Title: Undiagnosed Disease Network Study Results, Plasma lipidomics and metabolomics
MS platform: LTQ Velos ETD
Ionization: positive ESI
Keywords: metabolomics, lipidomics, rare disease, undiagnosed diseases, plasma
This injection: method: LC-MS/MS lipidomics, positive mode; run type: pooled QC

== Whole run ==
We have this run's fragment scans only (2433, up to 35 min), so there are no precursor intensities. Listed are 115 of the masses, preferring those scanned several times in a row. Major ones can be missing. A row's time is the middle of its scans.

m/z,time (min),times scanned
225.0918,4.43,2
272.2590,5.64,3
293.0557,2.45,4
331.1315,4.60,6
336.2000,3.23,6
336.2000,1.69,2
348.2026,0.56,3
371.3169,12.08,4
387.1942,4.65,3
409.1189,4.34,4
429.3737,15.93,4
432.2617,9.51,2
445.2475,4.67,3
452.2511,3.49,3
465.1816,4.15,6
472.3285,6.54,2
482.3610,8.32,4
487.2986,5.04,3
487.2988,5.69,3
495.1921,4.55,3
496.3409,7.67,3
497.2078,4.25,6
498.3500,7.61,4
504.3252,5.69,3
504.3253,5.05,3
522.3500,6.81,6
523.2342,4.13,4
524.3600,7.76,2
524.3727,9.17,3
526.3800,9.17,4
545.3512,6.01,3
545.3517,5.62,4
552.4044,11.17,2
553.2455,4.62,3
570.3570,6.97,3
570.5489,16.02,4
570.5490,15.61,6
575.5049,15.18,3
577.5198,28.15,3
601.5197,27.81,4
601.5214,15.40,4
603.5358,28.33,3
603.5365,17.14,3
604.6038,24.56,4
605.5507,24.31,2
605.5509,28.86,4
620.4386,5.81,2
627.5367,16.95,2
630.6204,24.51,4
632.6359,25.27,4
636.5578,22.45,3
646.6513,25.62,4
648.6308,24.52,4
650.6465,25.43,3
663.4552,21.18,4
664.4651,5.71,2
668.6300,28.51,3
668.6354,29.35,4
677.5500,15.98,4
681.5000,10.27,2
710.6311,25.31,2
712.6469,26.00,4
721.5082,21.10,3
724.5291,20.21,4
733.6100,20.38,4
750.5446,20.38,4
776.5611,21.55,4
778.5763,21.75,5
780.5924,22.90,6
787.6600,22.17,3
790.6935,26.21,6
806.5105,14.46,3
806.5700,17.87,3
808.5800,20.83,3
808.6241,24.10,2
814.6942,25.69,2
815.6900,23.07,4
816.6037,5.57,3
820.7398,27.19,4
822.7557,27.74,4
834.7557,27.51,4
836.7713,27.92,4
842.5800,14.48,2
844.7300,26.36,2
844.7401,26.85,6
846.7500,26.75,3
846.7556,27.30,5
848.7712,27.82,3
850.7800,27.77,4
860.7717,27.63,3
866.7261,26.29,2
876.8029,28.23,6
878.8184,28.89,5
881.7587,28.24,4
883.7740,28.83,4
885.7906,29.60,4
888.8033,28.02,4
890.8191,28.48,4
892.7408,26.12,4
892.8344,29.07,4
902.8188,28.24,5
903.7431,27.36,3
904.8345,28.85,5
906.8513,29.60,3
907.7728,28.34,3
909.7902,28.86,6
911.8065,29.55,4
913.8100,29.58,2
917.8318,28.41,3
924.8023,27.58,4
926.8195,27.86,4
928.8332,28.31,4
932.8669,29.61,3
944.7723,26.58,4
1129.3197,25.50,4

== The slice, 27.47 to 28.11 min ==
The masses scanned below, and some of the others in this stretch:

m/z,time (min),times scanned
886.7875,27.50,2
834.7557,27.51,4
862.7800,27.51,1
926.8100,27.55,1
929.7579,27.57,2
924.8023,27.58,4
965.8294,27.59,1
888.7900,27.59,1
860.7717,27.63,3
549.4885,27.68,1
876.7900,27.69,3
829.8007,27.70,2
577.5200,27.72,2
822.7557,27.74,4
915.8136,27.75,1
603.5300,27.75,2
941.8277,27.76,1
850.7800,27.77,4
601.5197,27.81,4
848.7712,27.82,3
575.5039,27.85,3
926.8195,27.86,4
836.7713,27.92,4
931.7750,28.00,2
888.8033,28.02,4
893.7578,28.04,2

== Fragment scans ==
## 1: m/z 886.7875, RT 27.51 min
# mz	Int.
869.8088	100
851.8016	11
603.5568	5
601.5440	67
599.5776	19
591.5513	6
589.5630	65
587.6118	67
Best ion formula, uncertain: C56H104NO6+.

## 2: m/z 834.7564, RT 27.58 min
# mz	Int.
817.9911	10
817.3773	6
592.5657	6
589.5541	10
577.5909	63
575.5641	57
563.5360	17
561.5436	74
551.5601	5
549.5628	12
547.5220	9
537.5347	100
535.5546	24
Best ion formula, uncertain: C52H100NO6+.

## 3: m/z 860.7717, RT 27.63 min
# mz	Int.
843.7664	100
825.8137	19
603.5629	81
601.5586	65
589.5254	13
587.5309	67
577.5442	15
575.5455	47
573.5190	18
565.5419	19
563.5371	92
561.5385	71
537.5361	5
Best ion formula, uncertain: C54H102NO6+.
Assigned peaks:
- m/z 843.7664 C54H101NO5+•
- m/z 603.5629 C39H73NO3+•
- m/z 601.5586 C40H73O3+
- m/z 587.5309 C38H69NO3+•

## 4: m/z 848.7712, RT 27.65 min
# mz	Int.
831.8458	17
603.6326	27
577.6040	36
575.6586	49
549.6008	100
Best ion formula, uncertain: C53H102NO6+. A better scan would help confirm this.
Assigned peaks:
- m/z 549.6008 C38H77O+

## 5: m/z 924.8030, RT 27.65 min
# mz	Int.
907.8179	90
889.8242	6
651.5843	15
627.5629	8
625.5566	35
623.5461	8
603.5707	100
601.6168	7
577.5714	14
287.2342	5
Best ion formula, uncertain: C59H106NO6+.
Assigned peaks:
- m/z 625.5566 C42H73O3+
- m/z 603.5707 C40H75O3+
- m/z 577.5714 C42H73+

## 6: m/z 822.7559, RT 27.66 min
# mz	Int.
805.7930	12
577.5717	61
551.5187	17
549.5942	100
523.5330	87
Best ion formula, uncertain: C51H100NO6+.

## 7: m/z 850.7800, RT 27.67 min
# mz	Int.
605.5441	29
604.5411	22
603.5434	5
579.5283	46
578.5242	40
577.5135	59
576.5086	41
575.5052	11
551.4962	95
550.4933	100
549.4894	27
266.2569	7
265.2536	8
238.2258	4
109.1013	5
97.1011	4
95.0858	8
The ion is C53H102NO6+. What was isolated is the M+2 isotope of that ion.

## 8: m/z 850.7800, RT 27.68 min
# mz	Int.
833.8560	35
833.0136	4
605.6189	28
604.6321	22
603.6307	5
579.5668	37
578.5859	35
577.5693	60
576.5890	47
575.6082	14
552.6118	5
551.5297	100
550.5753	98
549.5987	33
Best ion formula, uncertain: C53H102NO6+. What was isolated is the M+2 isotope of that ion.

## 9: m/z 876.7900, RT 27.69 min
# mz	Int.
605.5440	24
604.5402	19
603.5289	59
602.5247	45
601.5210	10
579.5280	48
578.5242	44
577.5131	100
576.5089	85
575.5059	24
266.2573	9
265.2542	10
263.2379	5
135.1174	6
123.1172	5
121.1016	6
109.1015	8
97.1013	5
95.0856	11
Best ion formula, uncertain: C55H104NO6+. What was isolated is the M+2 isotope of that ion.

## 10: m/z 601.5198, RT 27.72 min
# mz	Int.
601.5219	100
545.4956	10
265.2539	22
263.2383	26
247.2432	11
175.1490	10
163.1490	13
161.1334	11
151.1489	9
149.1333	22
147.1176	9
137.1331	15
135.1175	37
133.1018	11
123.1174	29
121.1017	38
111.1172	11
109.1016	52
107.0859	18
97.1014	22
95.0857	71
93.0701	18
Best ion formula, uncertain: C39H69O4+.
Assigned peaks:
- m/z 601.5219 C39H69O4+ (precursor)
- m/z 545.4956 C36H65O3+ (loss of C3H4O)
- m/z 265.2539 C18H33O+
- m/z 263.2383 C18H31O+
- m/z 247.2432 C18H31+
- m/z 175.1490 C13H19+
- m/z 163.1490 C12H19+
- m/z 161.1334 C12H17+
- m/z 151.1489 C11H19+
- m/z 149.1333 C11H17+
- m/z 147.1176 C11H15+
- m/z 137.1331 C10H17+
- m/z 135.1175 C10H15+
- m/z 133.1018 C10H13+
- m/z 123.1174 C9H15+
- m/z 121.1017 C9H13+
- m/z 111.1172 C8H15+
- m/z 109.1016 C8H13+
- m/z 107.0859 C8H11+
- m/z 97.1014 C7H13+
- m/z 95.0857 C7H11+
- m/z 93.0701 C7H9+

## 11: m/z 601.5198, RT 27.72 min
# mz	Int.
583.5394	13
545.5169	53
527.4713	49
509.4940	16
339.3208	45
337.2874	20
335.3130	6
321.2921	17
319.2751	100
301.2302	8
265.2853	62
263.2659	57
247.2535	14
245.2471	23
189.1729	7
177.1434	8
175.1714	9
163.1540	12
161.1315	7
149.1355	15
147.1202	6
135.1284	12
Best ion formula, uncertain: C39H69O4+. A better scan would help confirm this.

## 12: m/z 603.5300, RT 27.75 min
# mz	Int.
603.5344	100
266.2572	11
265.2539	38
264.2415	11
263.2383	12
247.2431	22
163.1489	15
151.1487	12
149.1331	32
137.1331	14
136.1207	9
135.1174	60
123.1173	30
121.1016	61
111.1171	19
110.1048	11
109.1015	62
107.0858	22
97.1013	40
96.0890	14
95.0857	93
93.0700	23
Fragments with one fitting formula: 163.1489 C12H19+, 151.1487 C11H19+, 149.1331 C11H17+, 137.1331 C10H17+, 135.1174 C10H15+, 123.1173 C9H15+, 121.1016 C9H13+, 111.1171 C8H15+, 109.1015 C8H13+, 107.0858 C8H11+, 97.1013 C7H13+, 95.0857 C7H11+, 93.0700 C7H9+. Formula candidates: C34H71N2O6+ 0.32.

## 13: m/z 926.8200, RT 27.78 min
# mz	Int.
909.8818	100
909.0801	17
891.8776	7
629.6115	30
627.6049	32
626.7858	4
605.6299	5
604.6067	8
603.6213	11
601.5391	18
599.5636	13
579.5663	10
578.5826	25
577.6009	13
Best ion formula, uncertain: C59H108NO6+. A better scan would help confirm this.

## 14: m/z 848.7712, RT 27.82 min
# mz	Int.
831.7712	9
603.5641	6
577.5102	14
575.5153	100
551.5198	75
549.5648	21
The ion is C53H102NO6+. Likely class: Glycerolipids. A better scan would help confirm this.
Assigned peaks:
- m/z 577.5102 C36H67NO4+•
- m/z 549.5648 C37H73O2+

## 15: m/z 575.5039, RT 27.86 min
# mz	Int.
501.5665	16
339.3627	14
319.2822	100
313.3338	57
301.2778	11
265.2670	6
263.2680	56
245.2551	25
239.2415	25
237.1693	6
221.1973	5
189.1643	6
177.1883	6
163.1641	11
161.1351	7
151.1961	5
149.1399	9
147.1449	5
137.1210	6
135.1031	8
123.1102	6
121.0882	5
The ion is C37H67O4+. A better scan would help confirm this.

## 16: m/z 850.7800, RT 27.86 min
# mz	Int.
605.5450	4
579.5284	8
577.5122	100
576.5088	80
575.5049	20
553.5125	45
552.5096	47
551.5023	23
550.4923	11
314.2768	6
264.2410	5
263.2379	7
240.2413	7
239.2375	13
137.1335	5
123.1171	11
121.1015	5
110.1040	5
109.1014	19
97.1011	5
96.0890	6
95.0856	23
The ion is C53H102NO6+. What was isolated is the M+2 isotope of that ion.

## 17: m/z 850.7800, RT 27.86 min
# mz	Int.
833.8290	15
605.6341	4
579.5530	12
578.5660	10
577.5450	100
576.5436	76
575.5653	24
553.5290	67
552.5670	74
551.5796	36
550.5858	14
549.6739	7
Best ion formula, uncertain: C53H102NO6+. What was isolated is the M+2 isotope of that ion.

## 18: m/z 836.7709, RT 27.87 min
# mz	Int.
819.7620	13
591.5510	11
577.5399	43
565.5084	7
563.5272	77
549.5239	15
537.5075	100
The ion is C52H102NO6+. A better scan would help confirm this.

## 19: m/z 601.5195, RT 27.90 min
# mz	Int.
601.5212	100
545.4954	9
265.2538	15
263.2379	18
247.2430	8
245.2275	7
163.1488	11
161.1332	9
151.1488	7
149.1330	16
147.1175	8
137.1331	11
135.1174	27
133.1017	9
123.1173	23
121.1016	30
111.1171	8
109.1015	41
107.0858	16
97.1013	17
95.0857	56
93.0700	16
Best ion formula, uncertain: C39H69O4+.
Assigned peaks:
- m/z 601.5212 C39H69O4+ (precursor)
- m/z 545.4954 C36H65O3+ (loss of C3H4O)
- m/z 265.2538 C18H33O+
- m/z 263.2379 C18H31O+
- m/z 247.2430 C18H31+
- m/z 245.2275 C18H29+
- m/z 163.1488 C12H19+
- m/z 161.1332 C12H17+
- m/z 151.1488 C11H19+
- m/z 149.1330 C11H17+
- m/z 147.1175 C11H15+
- m/z 137.1331 C10H17+
- m/z 135.1174 C10H15+
- m/z 133.1017 C10H13+
- m/z 123.1173 C9H15+
- m/z 121.1016 C9H13+
- m/z 111.1171 C8H15+
- m/z 109.1015 C8H13+
- m/z 107.0858 C8H11+
- m/z 97.1013 C7H13+
- m/z 95.0857 C7H11+
- m/z 93.0700 C7H9+

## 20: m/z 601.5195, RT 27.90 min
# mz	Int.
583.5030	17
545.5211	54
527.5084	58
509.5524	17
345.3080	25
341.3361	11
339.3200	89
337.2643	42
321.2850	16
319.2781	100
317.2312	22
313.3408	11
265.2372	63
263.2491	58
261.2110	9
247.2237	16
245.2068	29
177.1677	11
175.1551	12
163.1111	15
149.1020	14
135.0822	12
Best ion formula, uncertain: C39H69O4+. A better scan would help confirm this.

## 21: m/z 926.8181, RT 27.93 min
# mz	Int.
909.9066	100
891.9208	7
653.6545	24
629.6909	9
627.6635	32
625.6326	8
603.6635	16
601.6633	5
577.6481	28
The ion is C59H108NO6+. A better scan would help confirm this. Much of the strong signal is not assigned to this ion.

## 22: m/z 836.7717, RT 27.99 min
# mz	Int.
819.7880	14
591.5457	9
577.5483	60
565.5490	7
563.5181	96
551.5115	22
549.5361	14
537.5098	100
Best ion formula, uncertain: C52H102NO6+. A better scan would help confirm this.

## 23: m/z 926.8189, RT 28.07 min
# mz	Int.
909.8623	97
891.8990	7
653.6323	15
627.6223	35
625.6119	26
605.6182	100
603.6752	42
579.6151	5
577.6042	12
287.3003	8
Best ion formula, uncertain: C59H108NO6+.

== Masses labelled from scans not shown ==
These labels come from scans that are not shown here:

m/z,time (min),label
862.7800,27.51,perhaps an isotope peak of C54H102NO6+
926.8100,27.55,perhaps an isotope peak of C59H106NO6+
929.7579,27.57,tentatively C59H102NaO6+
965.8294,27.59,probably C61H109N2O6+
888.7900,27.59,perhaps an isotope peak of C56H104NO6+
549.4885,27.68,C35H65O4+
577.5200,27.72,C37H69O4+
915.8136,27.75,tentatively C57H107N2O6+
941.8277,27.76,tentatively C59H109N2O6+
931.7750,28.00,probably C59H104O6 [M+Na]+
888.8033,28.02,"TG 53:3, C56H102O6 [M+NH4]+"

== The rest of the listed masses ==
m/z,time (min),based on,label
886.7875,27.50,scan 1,tentatively C56H104NO6+
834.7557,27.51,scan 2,tentatively C52H100NO6+
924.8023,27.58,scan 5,tentatively C59H106NO6+
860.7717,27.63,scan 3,tentatively C54H102NO6+
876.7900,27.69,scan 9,perhaps an isotope peak of C55H104NO6+
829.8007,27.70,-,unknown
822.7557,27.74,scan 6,tentatively C51H100NO6+
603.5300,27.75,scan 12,unknown
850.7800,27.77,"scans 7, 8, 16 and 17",perhaps an isotope peak of C53H102NO6+
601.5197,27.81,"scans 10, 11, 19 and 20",tentatively C39H69O4+
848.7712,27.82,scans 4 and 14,tentatively C53H102NO6+
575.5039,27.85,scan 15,probably C37H67O4+
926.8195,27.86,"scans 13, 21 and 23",tentatively C59H108NO6+
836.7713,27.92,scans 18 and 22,probably C52H102NO6+
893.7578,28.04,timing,probably [M+Na]+ of the molecule that gives 888.8033 (TG 53:3)

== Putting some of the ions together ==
- At 28.02 min, 2 masses probably come from one molecule, TG 53:3 (C56H102O6): 888.8033 [M+NH4]+ and 893.7578 [M+Na]+.